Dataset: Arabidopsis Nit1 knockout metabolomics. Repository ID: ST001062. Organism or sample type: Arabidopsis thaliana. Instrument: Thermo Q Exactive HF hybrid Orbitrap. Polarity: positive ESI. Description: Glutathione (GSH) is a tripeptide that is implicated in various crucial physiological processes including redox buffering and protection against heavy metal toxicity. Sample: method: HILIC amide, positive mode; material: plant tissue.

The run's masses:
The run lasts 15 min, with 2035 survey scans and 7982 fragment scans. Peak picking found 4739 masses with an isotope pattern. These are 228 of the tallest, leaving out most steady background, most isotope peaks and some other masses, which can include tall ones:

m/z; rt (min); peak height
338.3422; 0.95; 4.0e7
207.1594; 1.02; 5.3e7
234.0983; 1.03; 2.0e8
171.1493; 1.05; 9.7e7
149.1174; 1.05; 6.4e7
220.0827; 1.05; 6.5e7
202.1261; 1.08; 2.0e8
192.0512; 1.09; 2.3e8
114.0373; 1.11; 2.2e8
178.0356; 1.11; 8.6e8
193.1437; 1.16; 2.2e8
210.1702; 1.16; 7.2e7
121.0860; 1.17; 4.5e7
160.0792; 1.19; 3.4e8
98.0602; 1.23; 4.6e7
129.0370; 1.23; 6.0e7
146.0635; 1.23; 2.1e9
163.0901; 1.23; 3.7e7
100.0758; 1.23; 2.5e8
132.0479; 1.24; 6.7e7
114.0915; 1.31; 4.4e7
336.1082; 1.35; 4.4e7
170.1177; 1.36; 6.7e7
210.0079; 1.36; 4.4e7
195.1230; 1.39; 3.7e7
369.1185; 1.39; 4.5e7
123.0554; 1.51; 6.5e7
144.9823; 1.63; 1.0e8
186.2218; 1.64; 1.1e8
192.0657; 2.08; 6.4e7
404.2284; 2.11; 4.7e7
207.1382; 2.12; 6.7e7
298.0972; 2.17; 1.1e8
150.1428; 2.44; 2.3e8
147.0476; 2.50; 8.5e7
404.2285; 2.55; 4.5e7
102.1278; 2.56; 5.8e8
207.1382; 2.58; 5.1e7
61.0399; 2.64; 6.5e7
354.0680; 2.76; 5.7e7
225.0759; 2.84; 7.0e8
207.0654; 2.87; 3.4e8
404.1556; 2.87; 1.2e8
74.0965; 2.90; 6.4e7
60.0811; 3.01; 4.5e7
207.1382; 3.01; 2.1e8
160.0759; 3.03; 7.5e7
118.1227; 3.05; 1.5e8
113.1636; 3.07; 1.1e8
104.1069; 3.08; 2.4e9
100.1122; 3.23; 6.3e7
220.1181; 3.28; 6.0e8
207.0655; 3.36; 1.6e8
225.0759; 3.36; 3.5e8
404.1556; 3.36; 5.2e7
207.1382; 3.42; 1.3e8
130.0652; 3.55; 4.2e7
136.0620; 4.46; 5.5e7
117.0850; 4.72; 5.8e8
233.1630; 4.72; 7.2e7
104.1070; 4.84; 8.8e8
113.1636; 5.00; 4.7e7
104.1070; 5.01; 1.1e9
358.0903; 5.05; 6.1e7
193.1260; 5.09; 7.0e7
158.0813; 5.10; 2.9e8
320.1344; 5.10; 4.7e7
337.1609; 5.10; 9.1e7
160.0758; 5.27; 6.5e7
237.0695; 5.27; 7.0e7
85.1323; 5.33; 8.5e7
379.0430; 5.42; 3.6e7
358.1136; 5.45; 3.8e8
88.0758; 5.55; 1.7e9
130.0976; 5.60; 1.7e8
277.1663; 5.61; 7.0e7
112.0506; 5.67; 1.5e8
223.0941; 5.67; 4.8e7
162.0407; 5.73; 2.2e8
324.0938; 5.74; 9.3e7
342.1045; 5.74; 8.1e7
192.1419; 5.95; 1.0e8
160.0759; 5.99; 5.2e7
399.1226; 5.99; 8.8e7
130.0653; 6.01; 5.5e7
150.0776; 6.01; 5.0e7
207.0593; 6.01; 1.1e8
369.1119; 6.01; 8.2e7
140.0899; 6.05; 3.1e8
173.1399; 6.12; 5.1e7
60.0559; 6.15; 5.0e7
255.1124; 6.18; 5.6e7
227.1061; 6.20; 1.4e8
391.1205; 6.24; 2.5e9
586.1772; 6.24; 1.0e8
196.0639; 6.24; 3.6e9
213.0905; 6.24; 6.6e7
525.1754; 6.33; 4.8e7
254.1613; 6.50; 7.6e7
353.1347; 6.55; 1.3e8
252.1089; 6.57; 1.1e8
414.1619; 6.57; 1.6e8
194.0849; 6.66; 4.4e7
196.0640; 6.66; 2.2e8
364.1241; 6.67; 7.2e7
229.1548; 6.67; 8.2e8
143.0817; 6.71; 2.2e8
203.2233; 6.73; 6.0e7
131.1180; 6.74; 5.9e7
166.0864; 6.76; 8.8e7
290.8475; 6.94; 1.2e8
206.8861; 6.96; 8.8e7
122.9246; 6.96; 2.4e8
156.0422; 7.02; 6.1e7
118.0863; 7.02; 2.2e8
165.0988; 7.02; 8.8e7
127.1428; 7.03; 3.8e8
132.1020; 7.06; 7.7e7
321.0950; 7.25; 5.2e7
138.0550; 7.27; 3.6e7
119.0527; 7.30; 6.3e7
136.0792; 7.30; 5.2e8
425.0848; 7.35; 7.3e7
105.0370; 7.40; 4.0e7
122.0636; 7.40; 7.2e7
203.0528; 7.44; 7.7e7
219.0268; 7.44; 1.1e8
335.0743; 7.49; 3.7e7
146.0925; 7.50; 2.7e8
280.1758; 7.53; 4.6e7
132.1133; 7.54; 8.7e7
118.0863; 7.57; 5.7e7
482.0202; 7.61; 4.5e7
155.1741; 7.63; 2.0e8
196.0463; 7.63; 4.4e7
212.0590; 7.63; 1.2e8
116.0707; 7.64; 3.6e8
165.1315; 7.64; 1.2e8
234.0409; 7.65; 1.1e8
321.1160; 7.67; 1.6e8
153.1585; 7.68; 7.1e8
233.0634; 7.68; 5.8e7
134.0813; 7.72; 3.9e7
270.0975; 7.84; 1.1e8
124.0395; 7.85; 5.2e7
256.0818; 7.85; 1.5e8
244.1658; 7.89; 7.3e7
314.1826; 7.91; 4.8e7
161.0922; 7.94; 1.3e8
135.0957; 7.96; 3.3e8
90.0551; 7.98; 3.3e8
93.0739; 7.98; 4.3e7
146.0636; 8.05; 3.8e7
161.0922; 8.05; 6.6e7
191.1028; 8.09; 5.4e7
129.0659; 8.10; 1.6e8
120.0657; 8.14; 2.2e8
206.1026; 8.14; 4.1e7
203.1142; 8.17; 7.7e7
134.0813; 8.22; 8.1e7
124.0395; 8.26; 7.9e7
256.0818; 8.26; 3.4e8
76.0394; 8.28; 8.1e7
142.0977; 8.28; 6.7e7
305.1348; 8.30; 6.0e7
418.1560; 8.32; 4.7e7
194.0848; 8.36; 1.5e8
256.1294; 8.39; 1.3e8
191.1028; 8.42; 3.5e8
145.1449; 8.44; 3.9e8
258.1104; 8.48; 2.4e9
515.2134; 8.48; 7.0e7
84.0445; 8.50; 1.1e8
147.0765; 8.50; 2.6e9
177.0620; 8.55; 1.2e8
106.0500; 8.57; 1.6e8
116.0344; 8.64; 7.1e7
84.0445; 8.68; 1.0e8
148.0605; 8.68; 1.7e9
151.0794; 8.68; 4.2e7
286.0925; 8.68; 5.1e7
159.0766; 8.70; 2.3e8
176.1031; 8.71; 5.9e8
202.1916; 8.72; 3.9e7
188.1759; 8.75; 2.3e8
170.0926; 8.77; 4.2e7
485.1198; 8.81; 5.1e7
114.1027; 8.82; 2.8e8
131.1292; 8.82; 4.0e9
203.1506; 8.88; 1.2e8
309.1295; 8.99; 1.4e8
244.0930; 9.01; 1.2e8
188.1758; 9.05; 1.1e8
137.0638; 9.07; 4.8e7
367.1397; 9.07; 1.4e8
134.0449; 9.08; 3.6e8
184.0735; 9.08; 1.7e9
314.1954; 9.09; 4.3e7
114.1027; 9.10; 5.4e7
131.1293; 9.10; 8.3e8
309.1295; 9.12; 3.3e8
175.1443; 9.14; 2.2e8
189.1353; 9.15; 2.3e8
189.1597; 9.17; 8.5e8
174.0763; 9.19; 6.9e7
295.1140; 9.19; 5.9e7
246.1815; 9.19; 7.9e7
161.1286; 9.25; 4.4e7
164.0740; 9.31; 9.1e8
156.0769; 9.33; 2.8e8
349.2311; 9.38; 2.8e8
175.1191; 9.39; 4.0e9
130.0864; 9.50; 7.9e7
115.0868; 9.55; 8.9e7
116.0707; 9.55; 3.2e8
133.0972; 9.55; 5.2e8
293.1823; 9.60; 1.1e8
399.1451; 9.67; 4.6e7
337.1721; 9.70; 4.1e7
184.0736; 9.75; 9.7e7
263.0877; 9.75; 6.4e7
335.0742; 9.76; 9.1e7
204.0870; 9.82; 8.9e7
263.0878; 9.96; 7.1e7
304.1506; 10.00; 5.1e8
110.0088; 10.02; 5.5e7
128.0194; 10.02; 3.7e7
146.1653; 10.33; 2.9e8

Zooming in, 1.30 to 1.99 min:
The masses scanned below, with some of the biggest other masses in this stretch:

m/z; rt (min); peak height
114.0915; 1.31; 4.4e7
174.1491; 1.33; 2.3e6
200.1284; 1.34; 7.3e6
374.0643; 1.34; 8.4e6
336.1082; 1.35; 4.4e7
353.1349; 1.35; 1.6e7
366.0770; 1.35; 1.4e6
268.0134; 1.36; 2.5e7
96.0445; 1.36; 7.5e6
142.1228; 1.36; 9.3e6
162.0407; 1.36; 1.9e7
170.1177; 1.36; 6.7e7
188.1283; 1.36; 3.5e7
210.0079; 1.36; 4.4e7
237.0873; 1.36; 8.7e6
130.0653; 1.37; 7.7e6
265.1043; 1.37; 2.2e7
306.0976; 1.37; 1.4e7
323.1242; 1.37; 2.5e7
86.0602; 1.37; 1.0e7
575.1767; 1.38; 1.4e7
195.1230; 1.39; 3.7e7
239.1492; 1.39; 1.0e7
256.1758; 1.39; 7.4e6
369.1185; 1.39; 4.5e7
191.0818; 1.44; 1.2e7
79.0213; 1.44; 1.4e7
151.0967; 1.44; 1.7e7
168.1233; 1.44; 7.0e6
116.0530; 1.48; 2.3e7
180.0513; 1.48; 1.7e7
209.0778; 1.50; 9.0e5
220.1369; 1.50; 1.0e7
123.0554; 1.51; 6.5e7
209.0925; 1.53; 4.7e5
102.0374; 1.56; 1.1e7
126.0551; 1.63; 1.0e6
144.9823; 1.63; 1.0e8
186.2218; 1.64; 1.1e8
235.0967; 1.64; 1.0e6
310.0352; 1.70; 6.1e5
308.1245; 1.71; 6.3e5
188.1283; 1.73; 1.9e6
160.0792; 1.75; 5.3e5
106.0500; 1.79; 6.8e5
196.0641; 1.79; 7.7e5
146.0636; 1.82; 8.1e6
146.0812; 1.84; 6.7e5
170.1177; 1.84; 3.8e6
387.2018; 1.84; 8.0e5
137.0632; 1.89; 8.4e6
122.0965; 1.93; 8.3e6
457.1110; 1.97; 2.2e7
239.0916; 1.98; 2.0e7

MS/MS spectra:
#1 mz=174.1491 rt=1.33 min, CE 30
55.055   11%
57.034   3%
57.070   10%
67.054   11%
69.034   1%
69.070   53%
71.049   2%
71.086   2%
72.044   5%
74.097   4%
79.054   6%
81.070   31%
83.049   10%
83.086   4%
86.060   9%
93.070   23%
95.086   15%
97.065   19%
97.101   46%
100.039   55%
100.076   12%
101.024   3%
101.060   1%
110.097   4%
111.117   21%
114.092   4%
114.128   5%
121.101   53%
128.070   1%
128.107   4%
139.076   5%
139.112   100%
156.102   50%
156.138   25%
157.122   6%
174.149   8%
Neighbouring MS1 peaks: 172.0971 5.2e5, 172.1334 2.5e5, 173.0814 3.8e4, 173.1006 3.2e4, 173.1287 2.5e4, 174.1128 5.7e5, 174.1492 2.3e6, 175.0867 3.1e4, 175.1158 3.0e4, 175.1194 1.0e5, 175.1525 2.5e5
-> C9H20NO2+; most likely C9H19NO2 as [M+H]+. No structure assigned.
Annotated peaks:
55.055 = C4H7+
57.070 = C4H9+
67.054 = C5H7+
69.070 = C5H9+
72.044 = C3H6NO+
79.054 = C6H7+
81.070 = C6H9+
83.049 = C5H7O+
83.086 = C6H11+
86.060 = C4H8NO+
93.070 = C7H9+
95.086 = C7H11+
97.065 = C6H9O+
97.101 = C7H13+
100.076 = C5H10NO+
110.097 = C7H12N+
111.117 = C8H15+
114.128 = C7H16N+
121.101 = C9H13+
139.112 = C9H15O+
156.138 = C9H18NO+
157.122 = C9H17O2+
174.149 = C9H20NO2+ precursor

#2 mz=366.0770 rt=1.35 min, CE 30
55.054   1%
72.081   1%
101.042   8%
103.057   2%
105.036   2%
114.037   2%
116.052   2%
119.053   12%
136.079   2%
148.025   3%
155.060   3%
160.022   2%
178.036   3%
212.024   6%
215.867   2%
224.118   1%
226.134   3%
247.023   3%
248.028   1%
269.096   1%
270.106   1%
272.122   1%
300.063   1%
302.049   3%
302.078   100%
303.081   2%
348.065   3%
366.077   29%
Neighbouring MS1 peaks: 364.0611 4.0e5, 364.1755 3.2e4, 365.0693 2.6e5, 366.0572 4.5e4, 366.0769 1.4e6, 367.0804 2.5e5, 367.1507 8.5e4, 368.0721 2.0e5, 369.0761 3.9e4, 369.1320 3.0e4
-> No confident formula. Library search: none.

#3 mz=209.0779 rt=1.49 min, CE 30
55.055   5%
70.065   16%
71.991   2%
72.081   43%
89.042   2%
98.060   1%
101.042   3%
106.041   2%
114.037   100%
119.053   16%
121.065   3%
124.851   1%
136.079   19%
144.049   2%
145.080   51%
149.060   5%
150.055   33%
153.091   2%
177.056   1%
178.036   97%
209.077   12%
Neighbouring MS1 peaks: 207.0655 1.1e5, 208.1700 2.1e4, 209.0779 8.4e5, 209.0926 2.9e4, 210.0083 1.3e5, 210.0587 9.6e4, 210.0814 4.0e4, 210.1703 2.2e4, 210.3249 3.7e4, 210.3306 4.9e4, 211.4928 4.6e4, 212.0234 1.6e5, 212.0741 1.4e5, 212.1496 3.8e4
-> C7H17N2OS2+; most likely C7H16N2OS2 as [M+H]+. No structure assigned. Class: Thioureas.
Annotated peaks:
55.055 = C4H7+
70.065 = C4H8N+
72.081 = C4H10N+
114.037 = C5H8NS+
119.053 = C5H11OS+
136.079 = C5H14NOS+
145.080 = C6H13N2S+
178.036 = C6H12NOS2+
209.077 = C7H17N2OS2+ precursor

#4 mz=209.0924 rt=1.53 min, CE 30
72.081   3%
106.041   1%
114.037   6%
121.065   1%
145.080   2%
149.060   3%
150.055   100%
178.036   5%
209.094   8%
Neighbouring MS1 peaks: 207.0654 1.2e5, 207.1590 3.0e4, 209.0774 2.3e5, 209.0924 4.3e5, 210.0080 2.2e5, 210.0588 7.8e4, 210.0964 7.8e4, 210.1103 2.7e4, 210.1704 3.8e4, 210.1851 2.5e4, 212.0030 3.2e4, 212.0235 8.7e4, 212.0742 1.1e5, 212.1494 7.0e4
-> Ion formula probably C10H13N2O3+.
Annotated peaks:
150.055 = C8H8NO2+
209.094 = C10H13N2O3+ precursor

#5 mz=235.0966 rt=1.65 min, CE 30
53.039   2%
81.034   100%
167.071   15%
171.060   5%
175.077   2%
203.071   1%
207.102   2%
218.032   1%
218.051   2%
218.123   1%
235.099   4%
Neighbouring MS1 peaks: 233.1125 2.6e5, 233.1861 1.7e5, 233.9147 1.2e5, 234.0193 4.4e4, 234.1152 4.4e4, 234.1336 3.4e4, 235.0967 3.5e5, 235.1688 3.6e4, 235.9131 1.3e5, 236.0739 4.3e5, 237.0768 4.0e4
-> The ion is C13H15O4+.
Annotated peaks:
81.034 = C5H5O+
167.071 = C9H11O3+
235.099 = C13H15O4+ precursor

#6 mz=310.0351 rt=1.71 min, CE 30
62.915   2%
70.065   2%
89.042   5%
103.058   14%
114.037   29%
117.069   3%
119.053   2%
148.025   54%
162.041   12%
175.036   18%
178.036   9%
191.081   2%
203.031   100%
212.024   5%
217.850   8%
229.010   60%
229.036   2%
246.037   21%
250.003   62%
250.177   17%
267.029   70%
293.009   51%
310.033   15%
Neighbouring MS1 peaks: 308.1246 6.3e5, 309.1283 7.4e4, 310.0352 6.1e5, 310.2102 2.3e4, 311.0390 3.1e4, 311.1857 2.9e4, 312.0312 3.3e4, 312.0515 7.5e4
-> C9H16N3O3S3+; most likely C9H15N3O3S3 as [M+H]+. No structure assigned.
Annotated peaks:
89.042 = C4H9S+
103.058 = C5H11S+
114.037 = C5H8NS+
148.025 = C5H10NS2+
162.041 = C6H12NS2+
175.036 = C6H11N2S2+
178.036 = C6H12NOS2+
203.031 = C7H11N2OS2+
212.024 = C6H14NOS3+
229.010 = C8H9N2O2S2+
246.037 = C8H12N3O2S2+
250.003 = C8H12NO2S3+
267.029 = C8H15N2O2S3+
293.009 = C9H13N2O3S3+
310.033 = C9H16N3O3S3+ precursor

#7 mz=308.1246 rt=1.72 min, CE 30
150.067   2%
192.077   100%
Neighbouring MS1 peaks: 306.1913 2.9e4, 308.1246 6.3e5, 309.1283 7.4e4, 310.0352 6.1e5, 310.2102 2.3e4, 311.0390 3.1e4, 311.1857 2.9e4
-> C14H18N3O5+; most likely C14H17N3O5 as [M+H]+. No structure assigned.
Annotated peaks:
192.077 = C9H10N3O2+
Possible structures for C14H17N3O5 [M+H]+ (probability):
CC(=O)Cc1cnc2ccn(C3CC(O)C(CO)O3)c(=O)n12, p=0.46
CC(=O)Cc1cn2c(=O)n(C3CC(O)C(CO)O3)ccc2n1 (in silico), p=0.05
none of these, p=0.49

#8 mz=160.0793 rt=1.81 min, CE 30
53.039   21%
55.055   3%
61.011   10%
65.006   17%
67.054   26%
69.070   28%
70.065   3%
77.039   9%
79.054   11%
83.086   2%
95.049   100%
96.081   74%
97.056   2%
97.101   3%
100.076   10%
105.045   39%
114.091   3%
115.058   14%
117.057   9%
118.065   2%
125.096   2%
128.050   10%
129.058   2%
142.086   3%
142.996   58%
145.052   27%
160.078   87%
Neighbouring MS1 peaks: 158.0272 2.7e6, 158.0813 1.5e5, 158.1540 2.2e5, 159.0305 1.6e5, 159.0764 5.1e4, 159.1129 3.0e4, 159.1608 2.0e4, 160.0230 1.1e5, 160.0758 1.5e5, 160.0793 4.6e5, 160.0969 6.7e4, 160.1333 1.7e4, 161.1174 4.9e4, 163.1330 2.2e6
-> [M+H]+ of C7H13NOS; a weak lead is 6-methylsulfinylhexanenitrile, C[S+]([O-])CCCCCC#N or something close to it.
Annotated peaks:
53.039 = C4H5+
61.011 = C2H5S+
65.006 = CH5OS+
67.054 = C5H7+
69.070 = C5H9+
77.039 = C6H5+
79.054 = C6H7+
95.049 = C6H7O+
96.081 = C6H10N+
100.076 = C5H10NO+
115.058 = C6H11S+
160.078 = C7H14NOS+ precursor
Possible structures for C7H13NOS [M+H]+ (probability):
6-methylsulfinylhexanenitrile, C[S+]([O-])CCCCCC#N, p=0.37
6-(methylthio)hexanenitrile oxide, CSCCCCCC#[N+][O-], p=0.07
none of these, p=0.56

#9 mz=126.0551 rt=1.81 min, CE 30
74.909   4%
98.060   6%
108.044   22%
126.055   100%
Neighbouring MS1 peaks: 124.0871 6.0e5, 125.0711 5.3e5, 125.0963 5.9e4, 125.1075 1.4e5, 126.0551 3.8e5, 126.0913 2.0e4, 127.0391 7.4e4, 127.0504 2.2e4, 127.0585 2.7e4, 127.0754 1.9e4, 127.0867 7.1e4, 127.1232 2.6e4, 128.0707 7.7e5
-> C6H8NO2+; most likely C6H7NO2 as [M+H]+. No structure assigned.
Annotated peaks:
98.060 = C5H8NO+
108.044 = C6H6NO+
126.055 = C6H8NO2+ precursor
Possible structures (probability):
5,6-dihydroxy-2-azabicyclo[2.2.1]heptan-3-one, O=C1NC2CC1C(O)C2O as [M+H-H2O]+, p=0.05
4-hydroxy-5-methyl-3H-pyridin-6-one, CC1=C(O)CC=NC1=O as [M+H]+, p=0.04
6-hydroxy-4-methyl-1H-pyridin-2-one, Cc1cc(O)nc(O)c1 as [M+H]+, p=0.04
none of these, p=0.87

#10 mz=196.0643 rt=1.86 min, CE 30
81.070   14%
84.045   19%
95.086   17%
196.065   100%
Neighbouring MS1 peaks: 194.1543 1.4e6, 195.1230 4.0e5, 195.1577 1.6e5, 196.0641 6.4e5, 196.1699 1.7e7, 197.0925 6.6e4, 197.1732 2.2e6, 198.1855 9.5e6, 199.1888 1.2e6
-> [M+H]+ of C6H13NO4S, probably MES, O=S(=O)(O)CCN1CCOCC1. A better scan would help confirm this. The spectrum may be mixed.
Annotated peaks:
81.070 = C6H9+
84.045 = C4H6NO+
196.065 = C6H14NO4S+ precursor
Possible structures for C6H13NO4S [M+H]+ (probability):
MES, O=S(=O)(O)CCN1CCOCC1, p=0.88
none of these, p=0.12

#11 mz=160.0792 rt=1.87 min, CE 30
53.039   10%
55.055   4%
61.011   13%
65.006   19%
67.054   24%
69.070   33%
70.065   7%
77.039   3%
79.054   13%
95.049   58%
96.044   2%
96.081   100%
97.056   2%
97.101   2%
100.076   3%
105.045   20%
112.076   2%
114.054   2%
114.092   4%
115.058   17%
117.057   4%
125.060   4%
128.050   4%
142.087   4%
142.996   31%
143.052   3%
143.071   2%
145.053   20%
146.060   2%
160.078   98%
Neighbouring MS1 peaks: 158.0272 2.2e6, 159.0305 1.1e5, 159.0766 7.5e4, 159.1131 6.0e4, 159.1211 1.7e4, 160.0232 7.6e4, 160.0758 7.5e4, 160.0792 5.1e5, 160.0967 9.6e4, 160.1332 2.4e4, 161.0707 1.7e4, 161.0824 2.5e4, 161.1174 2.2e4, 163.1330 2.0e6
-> The ion is C7H14NOS+.
Annotated peaks:
53.039 = C4H5+
61.011 = C2H5S+
65.006 = CH5OS+
67.054 = C5H7+
69.070 = C5H9+
70.065 = C4H8N+
79.054 = C6H7+
95.049 = C6H7O+
96.081 = C6H10N+
115.058 = C6H11S+
160.078 = C7H14NOS+ precursor

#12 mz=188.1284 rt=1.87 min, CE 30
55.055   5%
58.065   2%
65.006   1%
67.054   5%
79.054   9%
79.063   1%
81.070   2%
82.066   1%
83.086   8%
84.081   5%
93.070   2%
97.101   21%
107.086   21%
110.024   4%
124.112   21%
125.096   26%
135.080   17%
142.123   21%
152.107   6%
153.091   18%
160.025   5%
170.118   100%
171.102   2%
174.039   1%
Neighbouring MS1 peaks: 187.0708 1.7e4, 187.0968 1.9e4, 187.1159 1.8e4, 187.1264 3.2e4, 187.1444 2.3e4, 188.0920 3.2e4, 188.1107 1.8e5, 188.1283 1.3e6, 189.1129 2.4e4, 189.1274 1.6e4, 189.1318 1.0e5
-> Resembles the [M+H]+ spectrum of Azelaic acid (O=C(O)CCCCCCCC(=O)O, m/z 189.1121); the precursor differs by +HN -O. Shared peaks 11, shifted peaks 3. So [M+H]+ of C9H17NO3. The link is tentative.
Annotated peaks:
55.055 = C4H7+
67.054 = C5H7+
79.054 = C6H7+
81.070 = C6H9+
82.066 = C5H8N+
83.086 = C6H11+
84.081 = C5H10N+
93.070 = C7H9+
97.101 = C7H13+
107.086 = C8H11+
124.112 = C8H14N+
125.096 = C8H13O+
135.080 = C9H11O+
142.123 = C8H16NO+
152.107 = C9H14NO+
153.091 = C9H13O2+
170.118 = C9H16NO2+
171.102 = C9H15O3+

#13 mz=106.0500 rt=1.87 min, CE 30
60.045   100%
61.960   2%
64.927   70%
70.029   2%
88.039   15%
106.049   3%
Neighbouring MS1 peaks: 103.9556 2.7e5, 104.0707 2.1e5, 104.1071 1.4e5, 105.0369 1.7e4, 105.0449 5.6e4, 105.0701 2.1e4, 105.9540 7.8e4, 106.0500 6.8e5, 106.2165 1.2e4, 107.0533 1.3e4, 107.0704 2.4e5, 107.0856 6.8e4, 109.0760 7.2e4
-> C3H8NO3+; most likely C3H7NO3 as [M+H]+. No structure assigned.
Annotated peaks:
60.045 = C2H6NO+
88.039 = C3H6NO2+
106.049 = C3H8NO3+ precursor
Possible structures for C3H7NO3 [M+H]+ (probability):
SERINE, NC(CO)C(=O)O, p=0.41
none of these, p=0.59

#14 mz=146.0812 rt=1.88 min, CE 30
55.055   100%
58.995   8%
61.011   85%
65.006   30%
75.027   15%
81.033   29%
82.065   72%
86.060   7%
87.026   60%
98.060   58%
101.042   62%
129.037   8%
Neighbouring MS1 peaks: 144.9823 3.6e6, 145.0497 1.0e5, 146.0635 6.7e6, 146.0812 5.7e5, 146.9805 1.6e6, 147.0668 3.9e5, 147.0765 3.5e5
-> [M+H]+ of C6H11NO3; a weak lead is N-Isobutyrylglycine, CC(C)C(=O)NCC(=O)O or something close to it. The spectrum may be mixed.
Annotated peaks:
55.055 = C4H7+
81.033 = C5H5O+
82.065 = C5H8N+
86.060 = C4H8NO+
98.060 = C5H8NO+
Possible structures for C6H11NO3 [M+H]+ (probability):
N-Isobutyrylglycine, CC(C)C(=O)NCC(=O)O, p=0.21
O=C(O)C1CCC(O)CN1, p=0.04
none of these, p=0.75

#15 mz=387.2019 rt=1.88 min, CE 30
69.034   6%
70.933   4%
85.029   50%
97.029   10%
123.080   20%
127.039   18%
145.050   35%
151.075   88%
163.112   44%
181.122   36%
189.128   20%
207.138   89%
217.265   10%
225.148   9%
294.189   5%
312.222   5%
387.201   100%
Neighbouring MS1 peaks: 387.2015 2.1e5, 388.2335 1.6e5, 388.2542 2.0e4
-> The ion is C19H31O8+.
Annotated peaks:
69.034 = C4H5O+
85.029 = C4H5O2+
97.029 = C5H5O2+
123.080 = C8H11O+
127.039 = C6H7O3+
145.050 = C6H9O4+
151.075 = C9H11O2+
163.112 = C11H15O+
181.122 = C11H17O2+
189.128 = C13H17O+
207.138 = C13H19O2+
225.148 = C13H21O3+
387.201 = C19H31O8+ precursor

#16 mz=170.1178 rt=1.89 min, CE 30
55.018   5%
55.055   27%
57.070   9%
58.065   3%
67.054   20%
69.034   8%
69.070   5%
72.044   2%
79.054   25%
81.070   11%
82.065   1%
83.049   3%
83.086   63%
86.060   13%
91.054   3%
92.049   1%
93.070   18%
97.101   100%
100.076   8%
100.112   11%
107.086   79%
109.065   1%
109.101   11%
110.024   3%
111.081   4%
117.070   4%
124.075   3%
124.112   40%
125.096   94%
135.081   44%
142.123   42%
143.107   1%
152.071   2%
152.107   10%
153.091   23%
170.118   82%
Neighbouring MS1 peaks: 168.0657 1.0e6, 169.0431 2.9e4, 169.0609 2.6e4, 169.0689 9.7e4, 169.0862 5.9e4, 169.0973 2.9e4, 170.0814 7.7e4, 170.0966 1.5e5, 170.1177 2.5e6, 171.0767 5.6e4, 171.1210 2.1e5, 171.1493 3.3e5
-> The ion is C9H16NO2+.
Annotated peaks:
55.018 = C3H3O+
55.055 = C4H7+
57.070 = C4H9+
67.054 = C5H7+
69.034 = C4H5O+
69.070 = C5H9+
79.054 = C6H7+
81.070 = C6H9+
83.086 = C6H11+
86.060 = C4H8NO+
93.070 = C7H9+
97.101 = C7H13+
100.076 = C5H10NO+
100.112 = C6H14N+
107.086 = C8H11+
109.101 = C8H13+
111.081 = C7H11O+
124.112 = C8H14N+
125.096 = C8H13O+
135.081 = C9H11O+
142.123 = C8H16NO+
152.107 = C9H14NO+
153.091 = C9H13O2+
170.118 = C9H16NO2+ precursor

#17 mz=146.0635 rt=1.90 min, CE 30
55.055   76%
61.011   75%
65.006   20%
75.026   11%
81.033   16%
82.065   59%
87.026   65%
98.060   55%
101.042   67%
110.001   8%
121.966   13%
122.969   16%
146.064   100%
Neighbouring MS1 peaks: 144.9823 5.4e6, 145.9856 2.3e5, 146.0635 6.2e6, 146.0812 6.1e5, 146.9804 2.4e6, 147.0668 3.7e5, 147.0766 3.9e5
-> The ion is C6H12NOS+.
Annotated peaks:
55.055 = C4H7+
61.011 = C2H5S+
65.006 = CH5OS+
75.026 = C3H7S+
81.033 = C5H5O+
82.065 = C5H8N+
87.026 = C4H7S+
98.060 = C5H8NO+
101.042 = C5H9S+
146.064 = C6H12NOS+ precursor

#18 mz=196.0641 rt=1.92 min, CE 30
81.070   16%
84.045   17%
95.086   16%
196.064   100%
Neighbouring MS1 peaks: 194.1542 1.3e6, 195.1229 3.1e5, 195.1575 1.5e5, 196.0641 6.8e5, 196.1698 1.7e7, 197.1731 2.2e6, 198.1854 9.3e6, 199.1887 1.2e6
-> [M+H]+ of C6H13NO4S, probably MES, O=S(=O)(O)CCN1CCOCC1. A better scan would help confirm this. The spectrum may be mixed.
Annotated peaks:
81.070 = C6H9+
84.045 = C4H6NO+
196.064 = C6H14NO4S+ precursor
Possible structures for C6H13NO4S [M+H]+ (probability):
MES, O=S(=O)(O)CCN1CCOCC1, p=0.88
none of these, p=0.12

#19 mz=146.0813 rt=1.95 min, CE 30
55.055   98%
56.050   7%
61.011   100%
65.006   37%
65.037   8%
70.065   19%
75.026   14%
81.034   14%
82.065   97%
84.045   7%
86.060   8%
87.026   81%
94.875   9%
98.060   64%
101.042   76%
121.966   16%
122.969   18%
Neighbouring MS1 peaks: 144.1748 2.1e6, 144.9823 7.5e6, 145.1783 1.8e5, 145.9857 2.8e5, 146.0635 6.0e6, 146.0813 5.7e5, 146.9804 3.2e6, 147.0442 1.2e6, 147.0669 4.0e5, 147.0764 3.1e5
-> The ion is C6H12NO3+. The spectrum may be mixed.

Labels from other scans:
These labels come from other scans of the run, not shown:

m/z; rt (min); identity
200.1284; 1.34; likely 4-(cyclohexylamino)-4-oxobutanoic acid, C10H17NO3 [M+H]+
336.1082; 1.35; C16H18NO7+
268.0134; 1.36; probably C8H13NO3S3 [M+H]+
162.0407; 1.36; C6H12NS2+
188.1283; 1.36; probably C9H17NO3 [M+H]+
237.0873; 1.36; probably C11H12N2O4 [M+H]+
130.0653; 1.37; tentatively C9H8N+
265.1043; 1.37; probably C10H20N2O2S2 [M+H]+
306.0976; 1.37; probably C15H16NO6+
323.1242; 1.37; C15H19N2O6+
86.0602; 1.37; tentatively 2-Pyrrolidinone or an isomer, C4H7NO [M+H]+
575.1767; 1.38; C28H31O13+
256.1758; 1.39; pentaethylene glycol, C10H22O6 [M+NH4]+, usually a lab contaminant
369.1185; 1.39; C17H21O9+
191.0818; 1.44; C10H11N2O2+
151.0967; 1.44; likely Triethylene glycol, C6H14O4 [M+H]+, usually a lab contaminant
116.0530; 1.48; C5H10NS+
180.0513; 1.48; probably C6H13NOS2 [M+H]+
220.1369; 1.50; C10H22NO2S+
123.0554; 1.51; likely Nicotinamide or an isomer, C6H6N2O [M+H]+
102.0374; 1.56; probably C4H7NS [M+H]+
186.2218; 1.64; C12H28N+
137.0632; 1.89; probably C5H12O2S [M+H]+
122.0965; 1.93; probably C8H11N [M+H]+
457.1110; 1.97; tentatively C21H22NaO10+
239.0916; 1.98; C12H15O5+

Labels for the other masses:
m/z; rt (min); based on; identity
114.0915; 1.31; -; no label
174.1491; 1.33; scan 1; probably C9H19NO2 [M+H]+
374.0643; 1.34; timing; probably [M+K]+ of the molecule that gives 336.1082 (C16H17NO7)
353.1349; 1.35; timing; probably [M+NH4]+ of the molecule that gives 336.1082 (C16H17NO7)
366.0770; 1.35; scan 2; no label
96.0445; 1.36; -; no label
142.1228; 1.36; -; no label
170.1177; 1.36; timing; probably [M+H-H2O]+ of the molecule that gives 188.1283 (C9H17NO3)
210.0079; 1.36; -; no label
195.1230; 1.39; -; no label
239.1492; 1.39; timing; probably [M+H]+ of the molecule that gives 256.1758 (pentaethylene glycol), usually a lab contaminant
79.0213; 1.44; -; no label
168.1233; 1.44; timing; probably [M+NH4]+ of the molecule that gives 151.0967 (likely Triethylene glycol), usually a lab contaminant
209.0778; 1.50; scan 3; probably C7H16N2OS2 [M+H]+
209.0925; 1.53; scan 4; tentatively C10H13N2O3+
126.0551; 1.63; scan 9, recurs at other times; probably C6H7NO2 [M+H]+ (perhaps background, or a peak's tail)
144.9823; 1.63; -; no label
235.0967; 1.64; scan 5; C13H15O4+
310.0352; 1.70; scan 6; probably C9H15N3O3S3 [M+H]+
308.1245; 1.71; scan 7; probably C14H17N3O5 [M+H]+
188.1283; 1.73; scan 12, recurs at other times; probably C9H17NO3 [M+H]+ (perhaps background, or a peak's tail)
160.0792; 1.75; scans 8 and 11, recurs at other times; tentatively 6-methylsulfinylhexanenitrile or an isomer, C7H13NOS [M+H]+ (perhaps background, or a peak's tail)
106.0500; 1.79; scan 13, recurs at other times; probably C3H7NO3 [M+H]+ (perhaps background, or a peak's tail)
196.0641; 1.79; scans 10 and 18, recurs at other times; likely MES, C6H13NO4S [M+H]+ (the spectrum may be mixed), usually a lab contaminant (perhaps background, or a peak's tail)
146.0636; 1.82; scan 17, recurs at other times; C6H12NOS+ (perhaps background, or a peak's tail)
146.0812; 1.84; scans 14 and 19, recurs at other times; tentatively N-Isobutyrylglycine or an isomer, C6H11NO3 [M+H]+ (the spectrum may be mixed) (perhaps background, or a peak's tail)
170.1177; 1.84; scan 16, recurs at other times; C9H16NO2+ (perhaps background, or a peak's tail)
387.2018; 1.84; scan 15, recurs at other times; C19H31O8+ (perhaps background, or a peak's tail)

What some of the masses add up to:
- At 1.35 min, 3 masses probably come from one molecule, C16H17NO7: 336.1082 [M+H]+, 353.1349 [M+NH4]+ and 374.0643 [M+K]+.
- At 1.36 min, 2 masses probably come from one molecule, C9H17NO3: 188.1283 [M+H]+ and 170.1177 [M+H-H2O]+.
- At 1.39 min, 2 masses probably come from one molecule, pentaethylene glycol (C10H22O6), usually a lab contaminant: 256.1758 [M+NH4]+ and 239.1492 [M+H]+.
- At 1.44 min, 2 masses probably come from one molecule, likely Triethylene glycol (C6H14O4), usually a lab contaminant: 151.0967 [M+H]+ and 168.1233 [M+NH4]+.